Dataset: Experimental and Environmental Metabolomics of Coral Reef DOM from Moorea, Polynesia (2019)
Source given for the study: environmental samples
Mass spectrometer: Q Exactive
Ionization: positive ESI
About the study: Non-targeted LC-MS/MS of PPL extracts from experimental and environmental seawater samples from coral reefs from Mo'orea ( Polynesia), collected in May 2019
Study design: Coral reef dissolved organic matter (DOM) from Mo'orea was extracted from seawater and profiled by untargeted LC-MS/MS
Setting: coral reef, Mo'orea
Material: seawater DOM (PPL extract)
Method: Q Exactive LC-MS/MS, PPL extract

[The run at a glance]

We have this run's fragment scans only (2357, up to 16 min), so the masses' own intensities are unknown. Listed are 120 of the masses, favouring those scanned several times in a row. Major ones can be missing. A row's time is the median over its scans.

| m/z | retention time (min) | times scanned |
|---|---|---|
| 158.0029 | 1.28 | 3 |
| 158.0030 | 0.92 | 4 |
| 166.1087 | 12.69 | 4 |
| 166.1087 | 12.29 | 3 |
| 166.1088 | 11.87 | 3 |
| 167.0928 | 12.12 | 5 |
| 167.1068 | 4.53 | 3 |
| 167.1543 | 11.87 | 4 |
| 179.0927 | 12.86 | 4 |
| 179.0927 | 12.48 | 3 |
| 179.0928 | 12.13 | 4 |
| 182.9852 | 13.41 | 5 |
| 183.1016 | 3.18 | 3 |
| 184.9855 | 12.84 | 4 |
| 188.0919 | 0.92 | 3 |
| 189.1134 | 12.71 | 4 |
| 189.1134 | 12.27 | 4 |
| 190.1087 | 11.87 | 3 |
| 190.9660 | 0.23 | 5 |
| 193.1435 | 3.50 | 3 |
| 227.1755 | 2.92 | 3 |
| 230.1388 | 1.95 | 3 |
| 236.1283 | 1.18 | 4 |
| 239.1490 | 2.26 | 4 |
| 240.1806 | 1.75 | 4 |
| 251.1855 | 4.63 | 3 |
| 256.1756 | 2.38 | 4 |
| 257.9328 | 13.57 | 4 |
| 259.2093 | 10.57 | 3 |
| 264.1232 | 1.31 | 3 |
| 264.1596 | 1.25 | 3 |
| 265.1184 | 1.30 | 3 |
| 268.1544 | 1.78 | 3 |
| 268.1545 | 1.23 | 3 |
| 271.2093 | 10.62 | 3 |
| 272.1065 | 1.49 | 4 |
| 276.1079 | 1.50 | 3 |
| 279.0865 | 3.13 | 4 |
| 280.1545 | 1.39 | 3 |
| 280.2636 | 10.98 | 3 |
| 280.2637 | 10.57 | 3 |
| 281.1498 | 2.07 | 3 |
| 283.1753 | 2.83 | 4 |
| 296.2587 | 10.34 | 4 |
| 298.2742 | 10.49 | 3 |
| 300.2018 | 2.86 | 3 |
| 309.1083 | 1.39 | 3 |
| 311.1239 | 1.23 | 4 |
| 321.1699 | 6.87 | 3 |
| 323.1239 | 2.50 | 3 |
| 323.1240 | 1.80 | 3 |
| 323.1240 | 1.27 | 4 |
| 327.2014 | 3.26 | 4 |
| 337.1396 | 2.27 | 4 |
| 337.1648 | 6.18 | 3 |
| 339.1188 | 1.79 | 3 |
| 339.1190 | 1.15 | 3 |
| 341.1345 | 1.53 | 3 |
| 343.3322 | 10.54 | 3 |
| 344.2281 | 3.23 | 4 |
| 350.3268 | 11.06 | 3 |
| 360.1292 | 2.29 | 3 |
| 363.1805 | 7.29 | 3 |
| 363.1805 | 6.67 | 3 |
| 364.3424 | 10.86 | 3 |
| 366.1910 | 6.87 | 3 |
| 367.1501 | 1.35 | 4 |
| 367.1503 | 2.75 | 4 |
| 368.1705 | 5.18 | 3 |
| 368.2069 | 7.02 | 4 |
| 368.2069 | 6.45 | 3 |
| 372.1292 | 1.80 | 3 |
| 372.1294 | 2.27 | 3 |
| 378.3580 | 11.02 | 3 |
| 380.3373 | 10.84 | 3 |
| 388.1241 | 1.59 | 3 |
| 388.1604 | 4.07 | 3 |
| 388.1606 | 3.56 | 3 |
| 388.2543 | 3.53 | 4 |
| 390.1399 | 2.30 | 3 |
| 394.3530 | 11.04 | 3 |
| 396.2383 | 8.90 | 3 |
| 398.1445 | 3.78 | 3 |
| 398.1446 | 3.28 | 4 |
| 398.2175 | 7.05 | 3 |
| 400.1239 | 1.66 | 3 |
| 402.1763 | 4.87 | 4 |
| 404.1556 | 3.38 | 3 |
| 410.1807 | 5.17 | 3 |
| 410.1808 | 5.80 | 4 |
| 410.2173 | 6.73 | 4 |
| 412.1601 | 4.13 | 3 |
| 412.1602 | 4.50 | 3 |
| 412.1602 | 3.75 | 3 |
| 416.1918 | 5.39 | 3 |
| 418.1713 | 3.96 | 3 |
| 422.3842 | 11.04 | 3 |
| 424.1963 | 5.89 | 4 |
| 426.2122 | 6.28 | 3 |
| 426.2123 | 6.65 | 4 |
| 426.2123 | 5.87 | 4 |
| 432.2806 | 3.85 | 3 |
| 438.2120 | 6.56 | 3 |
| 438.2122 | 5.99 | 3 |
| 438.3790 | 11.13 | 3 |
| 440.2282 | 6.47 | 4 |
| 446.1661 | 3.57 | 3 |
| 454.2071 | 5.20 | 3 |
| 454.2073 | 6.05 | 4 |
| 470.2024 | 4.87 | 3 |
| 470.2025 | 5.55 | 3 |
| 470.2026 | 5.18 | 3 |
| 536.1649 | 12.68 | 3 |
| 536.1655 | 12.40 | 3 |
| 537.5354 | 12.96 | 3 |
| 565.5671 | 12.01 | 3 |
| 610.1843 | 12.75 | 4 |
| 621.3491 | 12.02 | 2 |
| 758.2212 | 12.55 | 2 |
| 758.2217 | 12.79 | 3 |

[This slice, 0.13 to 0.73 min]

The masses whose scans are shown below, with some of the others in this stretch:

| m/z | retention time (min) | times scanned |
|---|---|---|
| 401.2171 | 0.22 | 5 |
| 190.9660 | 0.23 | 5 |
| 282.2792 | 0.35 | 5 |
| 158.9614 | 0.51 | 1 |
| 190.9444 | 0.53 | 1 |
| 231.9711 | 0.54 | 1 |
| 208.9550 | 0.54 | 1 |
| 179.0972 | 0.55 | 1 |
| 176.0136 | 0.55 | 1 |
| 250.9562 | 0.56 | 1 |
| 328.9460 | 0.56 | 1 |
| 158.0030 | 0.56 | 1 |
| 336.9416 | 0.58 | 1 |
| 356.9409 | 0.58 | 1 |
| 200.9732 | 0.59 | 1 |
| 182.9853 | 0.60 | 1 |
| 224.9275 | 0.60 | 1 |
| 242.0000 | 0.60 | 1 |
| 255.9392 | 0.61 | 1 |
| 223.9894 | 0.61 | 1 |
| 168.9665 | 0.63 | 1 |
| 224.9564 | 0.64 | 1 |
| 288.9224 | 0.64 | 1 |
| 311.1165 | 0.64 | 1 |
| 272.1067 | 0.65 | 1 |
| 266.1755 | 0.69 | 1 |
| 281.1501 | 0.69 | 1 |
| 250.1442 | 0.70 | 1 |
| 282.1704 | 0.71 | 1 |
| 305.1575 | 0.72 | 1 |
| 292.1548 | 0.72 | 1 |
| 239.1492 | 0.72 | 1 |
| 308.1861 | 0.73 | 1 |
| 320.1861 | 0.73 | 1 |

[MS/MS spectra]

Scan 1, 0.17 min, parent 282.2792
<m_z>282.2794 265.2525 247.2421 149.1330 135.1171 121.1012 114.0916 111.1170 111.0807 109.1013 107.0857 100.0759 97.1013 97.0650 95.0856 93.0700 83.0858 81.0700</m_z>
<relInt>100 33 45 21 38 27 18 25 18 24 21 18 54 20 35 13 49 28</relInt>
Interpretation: A weak lead: FA 18:1 amide, C18H35NO, [M+H]+.
Peaks: 81.0700 C6H9+ | 83.0858 C6H11+ | 93.0700 C7H9+ | 95.0856 C7H11+ | 97.0650 C6H9O+ | 97.1013 C7H13+ | 100.0759 C5H10NO+ | 107.0857 C8H11+ | 109.1013 C8H13+ | 111.0807 C7H11O+ | 111.1170 C8H15+ | 114.0916 C6H12NO+ | 121.1012 C9H13+ | 135.1171 C10H15+ | 149.1330 C11H17+ | 247.2421 C18H31+ (H2O + NH3 lost) | 265.2525 C18H33O+ (NH3 lost) | 282.2794 C18H36NO+ precursor

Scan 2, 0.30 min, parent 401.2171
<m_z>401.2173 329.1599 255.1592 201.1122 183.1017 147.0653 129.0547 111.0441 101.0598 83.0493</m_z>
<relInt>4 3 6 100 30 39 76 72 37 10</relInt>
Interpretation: Ion formula C20H33O8+; adduct and structure open. Likely class: Carboxylic acids and derivatives.
Peaks: 83.0493 C5H7O+ | 101.0598 C5H9O2+ | 111.0441 C6H7O2+ | 129.0547 C6H9O3+ | 147.0653 C6H11O4+ | 183.1017 C10H15O3+ | 201.1122 C10H17O4+ | 255.1592 C14H23O4+ | 401.2173 C20H33O8+ precursor

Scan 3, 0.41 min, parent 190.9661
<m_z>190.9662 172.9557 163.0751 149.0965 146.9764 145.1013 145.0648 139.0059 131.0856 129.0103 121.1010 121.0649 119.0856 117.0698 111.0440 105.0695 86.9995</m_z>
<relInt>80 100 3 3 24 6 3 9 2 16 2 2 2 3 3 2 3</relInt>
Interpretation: C7H5Cl2O2+; most likely C7H4Cl2O2 as [M+H]+. No structure assigned. Likely class: Benzene and substituted derivatives.
Chance of each structure for C7H4Cl2O2 [M+H]+: 2,4-Dichlorobenzoic acid, O=C(O)c1ccc(Cl)cc1Cl (0.30) | 2,6-dichlorobenzoic acid, O=C(O)c1c(Cl)cccc1Cl (0.10) | 2,5-dichlorobenzoic acid, O=C(O)c1cc(Cl)ccc1Cl (0.09) | 3,4-dichlorobenzoic acid, O=C(O)c1ccc(Cl)c(Cl)c1 (0.05) | 2,3-dichlorobenzoic acid, O=C(O)c1cccc(Cl)c1Cl (0.05) | something else (0.41)
Peaks: 146.9764 C6H5Cl2+ (CO2 lost) | 172.9557 C7H3Cl2O+ (H2O lost) | 190.9662 C7H5Cl2O2+ precursor

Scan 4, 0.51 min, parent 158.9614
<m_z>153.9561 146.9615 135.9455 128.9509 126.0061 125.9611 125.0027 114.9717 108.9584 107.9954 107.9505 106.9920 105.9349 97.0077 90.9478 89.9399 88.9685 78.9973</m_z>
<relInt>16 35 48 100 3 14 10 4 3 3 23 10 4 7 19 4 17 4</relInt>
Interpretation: Reads as salt cluster ion.

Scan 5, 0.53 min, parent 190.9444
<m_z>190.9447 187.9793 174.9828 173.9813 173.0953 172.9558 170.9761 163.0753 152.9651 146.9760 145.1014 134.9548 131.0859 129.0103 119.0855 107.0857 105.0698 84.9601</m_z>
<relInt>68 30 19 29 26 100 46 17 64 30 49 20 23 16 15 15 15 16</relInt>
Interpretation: Reads as inorganic or metal-containing ion. This scan alone may not settle the call.

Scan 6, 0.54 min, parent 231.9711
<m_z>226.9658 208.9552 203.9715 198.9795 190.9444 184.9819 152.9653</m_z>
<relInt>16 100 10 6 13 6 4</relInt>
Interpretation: Reads as inorganic or metal-containing ion.

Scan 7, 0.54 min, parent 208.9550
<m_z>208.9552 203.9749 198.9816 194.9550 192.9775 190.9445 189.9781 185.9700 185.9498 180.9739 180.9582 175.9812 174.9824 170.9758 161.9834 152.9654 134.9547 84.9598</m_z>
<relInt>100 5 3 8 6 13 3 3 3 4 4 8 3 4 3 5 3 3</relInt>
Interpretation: Reads as inorganic or metal-containing ion.

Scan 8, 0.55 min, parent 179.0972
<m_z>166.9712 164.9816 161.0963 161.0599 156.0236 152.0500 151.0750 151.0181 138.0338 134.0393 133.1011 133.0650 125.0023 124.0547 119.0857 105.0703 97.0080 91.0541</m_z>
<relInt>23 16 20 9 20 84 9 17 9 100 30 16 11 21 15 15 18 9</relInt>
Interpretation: Losses from the precursor: C2H7N to 134.0393.

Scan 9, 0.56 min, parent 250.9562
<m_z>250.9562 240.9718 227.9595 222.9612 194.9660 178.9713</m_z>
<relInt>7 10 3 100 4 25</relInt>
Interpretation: Reads as inorganic or metal-containing ion.

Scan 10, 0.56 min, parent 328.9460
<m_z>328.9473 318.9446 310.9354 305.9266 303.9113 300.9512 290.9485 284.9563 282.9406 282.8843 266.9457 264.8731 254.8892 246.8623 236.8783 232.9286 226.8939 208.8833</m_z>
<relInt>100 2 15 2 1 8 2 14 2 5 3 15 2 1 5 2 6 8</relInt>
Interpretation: Tentative composition C7H7O11P2+.

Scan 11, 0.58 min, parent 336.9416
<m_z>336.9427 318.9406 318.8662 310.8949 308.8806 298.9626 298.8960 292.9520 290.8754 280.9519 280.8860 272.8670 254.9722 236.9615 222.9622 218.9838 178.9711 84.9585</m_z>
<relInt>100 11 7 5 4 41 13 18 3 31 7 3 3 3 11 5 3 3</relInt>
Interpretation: Reads as inorganic or metal-containing ion.

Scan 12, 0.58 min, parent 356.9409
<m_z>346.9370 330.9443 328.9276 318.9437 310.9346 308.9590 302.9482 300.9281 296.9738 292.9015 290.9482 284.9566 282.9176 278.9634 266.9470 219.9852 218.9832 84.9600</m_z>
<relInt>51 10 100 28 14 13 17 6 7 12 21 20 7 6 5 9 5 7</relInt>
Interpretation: Reads as inorganic or metal-containing ion.

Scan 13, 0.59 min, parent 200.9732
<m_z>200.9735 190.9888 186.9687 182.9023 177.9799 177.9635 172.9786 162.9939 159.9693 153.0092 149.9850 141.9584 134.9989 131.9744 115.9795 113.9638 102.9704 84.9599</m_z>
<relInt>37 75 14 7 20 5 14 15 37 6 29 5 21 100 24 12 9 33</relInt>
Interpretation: Probably not a sample metabolite as such: calcium adduct ion, CaC8H3NO3+. This scan alone may not settle the call.

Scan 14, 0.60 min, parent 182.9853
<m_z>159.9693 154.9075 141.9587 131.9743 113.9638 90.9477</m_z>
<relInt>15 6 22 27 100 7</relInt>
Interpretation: Reads as inorganic or metal-containing ion.

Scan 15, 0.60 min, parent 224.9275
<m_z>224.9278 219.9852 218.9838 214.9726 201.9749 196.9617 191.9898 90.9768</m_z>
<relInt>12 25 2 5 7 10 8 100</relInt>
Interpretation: Reads as inorganic or metal-containing ion.

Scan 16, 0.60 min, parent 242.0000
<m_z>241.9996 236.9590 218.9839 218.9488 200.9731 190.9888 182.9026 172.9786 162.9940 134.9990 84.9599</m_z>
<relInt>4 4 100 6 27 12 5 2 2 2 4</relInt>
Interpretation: Reads as inorganic or metal-containing ion.

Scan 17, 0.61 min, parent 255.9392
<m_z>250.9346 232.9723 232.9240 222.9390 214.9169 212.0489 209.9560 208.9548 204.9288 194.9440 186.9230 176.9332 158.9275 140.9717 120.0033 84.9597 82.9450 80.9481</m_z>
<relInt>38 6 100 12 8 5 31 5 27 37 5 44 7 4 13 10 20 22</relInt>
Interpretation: Reads as inorganic or metal-containing ion.

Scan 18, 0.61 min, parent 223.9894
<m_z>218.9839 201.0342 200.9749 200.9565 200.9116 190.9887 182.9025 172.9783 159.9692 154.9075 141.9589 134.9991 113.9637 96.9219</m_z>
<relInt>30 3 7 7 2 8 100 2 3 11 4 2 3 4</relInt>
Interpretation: Reads as inorganic or metal-containing ion.

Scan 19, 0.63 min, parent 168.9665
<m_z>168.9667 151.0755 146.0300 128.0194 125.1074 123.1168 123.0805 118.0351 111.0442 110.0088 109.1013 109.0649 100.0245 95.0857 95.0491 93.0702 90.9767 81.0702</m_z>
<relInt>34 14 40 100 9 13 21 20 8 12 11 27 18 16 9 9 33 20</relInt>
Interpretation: Not annotated.

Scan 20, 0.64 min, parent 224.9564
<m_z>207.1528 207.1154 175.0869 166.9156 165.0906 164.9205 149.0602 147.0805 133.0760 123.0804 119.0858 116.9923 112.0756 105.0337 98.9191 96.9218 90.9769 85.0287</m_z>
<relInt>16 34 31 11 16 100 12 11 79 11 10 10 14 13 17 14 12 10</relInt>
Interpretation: Reads as inorganic or metal-containing ion. This scan alone may not settle the call.

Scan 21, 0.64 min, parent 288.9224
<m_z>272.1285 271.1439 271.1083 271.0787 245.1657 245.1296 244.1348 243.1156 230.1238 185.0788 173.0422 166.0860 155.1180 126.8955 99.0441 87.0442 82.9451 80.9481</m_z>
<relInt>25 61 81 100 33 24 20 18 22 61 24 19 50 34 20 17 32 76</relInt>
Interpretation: Reads as inorganic or metal-containing ion. This scan alone may not settle the call.

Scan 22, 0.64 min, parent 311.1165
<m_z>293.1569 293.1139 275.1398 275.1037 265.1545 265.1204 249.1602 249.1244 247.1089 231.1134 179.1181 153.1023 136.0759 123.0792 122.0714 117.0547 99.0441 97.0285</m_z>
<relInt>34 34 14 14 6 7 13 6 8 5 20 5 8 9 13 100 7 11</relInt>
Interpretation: Losses from the precursor: HCl to 275.1398. Fragments with one fitting formula: 136.0759 C8H10NO+, 122.0714 C6H8N3+, 117.0547 C5H9O3+, 99.0441 C5H7O2+, 97.0285 C5H5O2+.

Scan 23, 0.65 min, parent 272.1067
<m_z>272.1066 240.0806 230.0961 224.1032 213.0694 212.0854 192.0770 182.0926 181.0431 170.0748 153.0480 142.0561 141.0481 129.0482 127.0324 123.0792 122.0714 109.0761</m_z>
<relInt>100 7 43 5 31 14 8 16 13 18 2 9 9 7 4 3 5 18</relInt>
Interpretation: C11H18N3O3S+; most likely C11H17N3O3S as [M+H]+. No structure assigned. Likely class: Carboxylic acids and derivatives.
Chance of each structure for C11H17N3O3S [M+H]+: COC(=O)C(Cc1c(SC)ncn1C)NC(C)=O (in silico) (0.11) | something else (0.89)
Peaks: 109.0761 C6H9N2+ | 122.0714 C6H8N3+ | 127.0324 C5H7N2S+ | 129.0482 C5H9N2S+ | 141.0481 C6H9N2S+ | 153.0480 C7H9N2S+ | 170.0748 C7H12N3S+ | 181.0431 C8H9N2OS+ (C3H9NO2 lost) | 182.0926 C8H12N3O2+ (C3H6OS lost) | 192.0770 C9H10N3O2+ | 212.0854 C9H14N3OS+ (C2H4O2 lost) | 213.0694 C9H13N2O2S+ (C2H5NO lost) | 224.1032 C10H14N3O3+ (CH4S lost) | 230.0961 C9H16N3O2S+ (C2H2O lost) | 240.0806 C10H14N3O2S+ (CH4O lost) | 272.1066 C11H18N3O3S+ precursor

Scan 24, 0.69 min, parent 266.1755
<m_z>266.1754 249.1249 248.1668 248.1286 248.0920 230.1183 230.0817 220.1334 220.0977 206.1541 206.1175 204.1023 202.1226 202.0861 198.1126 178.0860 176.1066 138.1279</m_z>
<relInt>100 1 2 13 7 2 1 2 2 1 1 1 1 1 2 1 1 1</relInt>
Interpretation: Ion formula C15H24NO3+; adduct and structure open. This scan alone may not settle the call.

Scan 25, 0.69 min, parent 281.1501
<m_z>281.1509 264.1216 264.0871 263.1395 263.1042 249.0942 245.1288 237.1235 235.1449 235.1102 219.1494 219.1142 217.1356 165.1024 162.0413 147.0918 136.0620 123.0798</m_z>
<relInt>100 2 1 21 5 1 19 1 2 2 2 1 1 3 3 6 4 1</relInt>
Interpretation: Ion formula C14H21N2O4+; adduct and structure open.
Peaks: 123.0798 C8H11O+ | 147.0918 C9H11N2+ | 165.1024 C9H13N2O+ | 219.1494 C13H19N2O+ (CH2O3 lost) | 235.1449 C13H19N2O2+ (CH2O2 lost) | 237.1235 C12H17N2O3+ (C2H4O lost) | 245.1288 C14H17N2O2+ (2 H2O lost) | 263.1395 C14H19N2O3+ (H2O lost) | 281.1509 C14H21N2O4+ precursor

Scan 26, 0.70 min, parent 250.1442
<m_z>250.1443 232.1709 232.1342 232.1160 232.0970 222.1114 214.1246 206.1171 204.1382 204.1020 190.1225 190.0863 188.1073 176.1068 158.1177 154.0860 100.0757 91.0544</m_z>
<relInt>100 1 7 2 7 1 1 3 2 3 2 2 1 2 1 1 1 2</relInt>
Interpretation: Ion formula C14H20NO3+; adduct and structure open.
Peaks: 91.0544 C7H7+ | 100.0757 C5H10NO+ | 154.0860 C8H12NO2+ (C6H8O lost) | 158.1177 C8H16NO2+ (C6H4O lost) | 176.1068 C11H14NO+ (C3H6O2 lost) | 188.1073 C12H14NO+ (C2H6O2 lost) | 190.0863 C11H12NO2+ (C3H8O lost) | 190.1225 C12H16NO+ (C2H4O2 lost) | 204.1020 C12H14NO2+ (C2H6O lost) | 204.1382 C13H18NO+ (CH2O2 lost) | 206.1171 C12H16NO2+ (C2H4O lost) | 232.1342 C14H18NO2+ (H2O lost) | 250.1443 C14H20NO3+ precursor

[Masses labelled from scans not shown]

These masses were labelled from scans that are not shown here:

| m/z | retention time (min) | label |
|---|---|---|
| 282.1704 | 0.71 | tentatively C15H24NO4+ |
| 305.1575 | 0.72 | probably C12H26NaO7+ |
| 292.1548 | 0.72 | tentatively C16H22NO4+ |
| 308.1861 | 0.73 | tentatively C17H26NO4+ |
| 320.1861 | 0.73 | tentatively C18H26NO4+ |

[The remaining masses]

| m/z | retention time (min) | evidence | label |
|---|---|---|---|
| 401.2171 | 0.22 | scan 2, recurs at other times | C20H33O8+ (perhaps background, or a peak's tail) |
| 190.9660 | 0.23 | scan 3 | probably C7H4Cl2O2 [M+H]+ |
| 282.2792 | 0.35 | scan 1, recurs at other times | tentatively FA 18:1 amide, C18H35NO [M+H]+, usually a lab contaminant (perhaps background, or a peak's tail) |
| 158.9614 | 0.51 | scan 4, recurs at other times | probably a salt cluster ion (perhaps background, or a peak's tail) |
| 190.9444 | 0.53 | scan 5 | probably an inorganic or metal-containing ion |
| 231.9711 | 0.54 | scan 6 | probably an inorganic or metal-containing ion |
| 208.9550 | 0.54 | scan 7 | probably an inorganic or metal-containing ion |
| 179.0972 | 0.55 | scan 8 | unassigned |
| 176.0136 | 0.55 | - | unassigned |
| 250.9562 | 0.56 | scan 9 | probably an inorganic or metal-containing ion |
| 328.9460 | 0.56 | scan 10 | tentatively C7H7O11P2+ |
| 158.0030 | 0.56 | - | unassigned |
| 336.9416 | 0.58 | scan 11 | probably an inorganic or metal-containing ion |
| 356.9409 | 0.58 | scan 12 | probably an inorganic or metal-containing ion |
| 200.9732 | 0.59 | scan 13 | probably a calcium adduct ion |
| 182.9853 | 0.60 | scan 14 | probably an inorganic or metal-containing ion |
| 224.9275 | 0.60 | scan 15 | probably an inorganic or metal-containing ion |
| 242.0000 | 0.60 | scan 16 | probably an inorganic or metal-containing ion |
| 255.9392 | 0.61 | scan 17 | probably an inorganic or metal-containing ion |
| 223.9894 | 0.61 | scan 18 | probably an inorganic or metal-containing ion |
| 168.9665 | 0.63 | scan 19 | unassigned |
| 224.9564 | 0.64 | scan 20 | probably an inorganic or metal-containing ion |
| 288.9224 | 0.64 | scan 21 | probably an inorganic or metal-containing ion |
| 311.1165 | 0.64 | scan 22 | unassigned |
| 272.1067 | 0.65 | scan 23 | probably C11H17N3O3S [M+H]+ |
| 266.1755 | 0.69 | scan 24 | probably C15H24NO3+ |
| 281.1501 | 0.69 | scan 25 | C14H21N2O4+ |
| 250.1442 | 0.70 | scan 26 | C14H20NO3+ |
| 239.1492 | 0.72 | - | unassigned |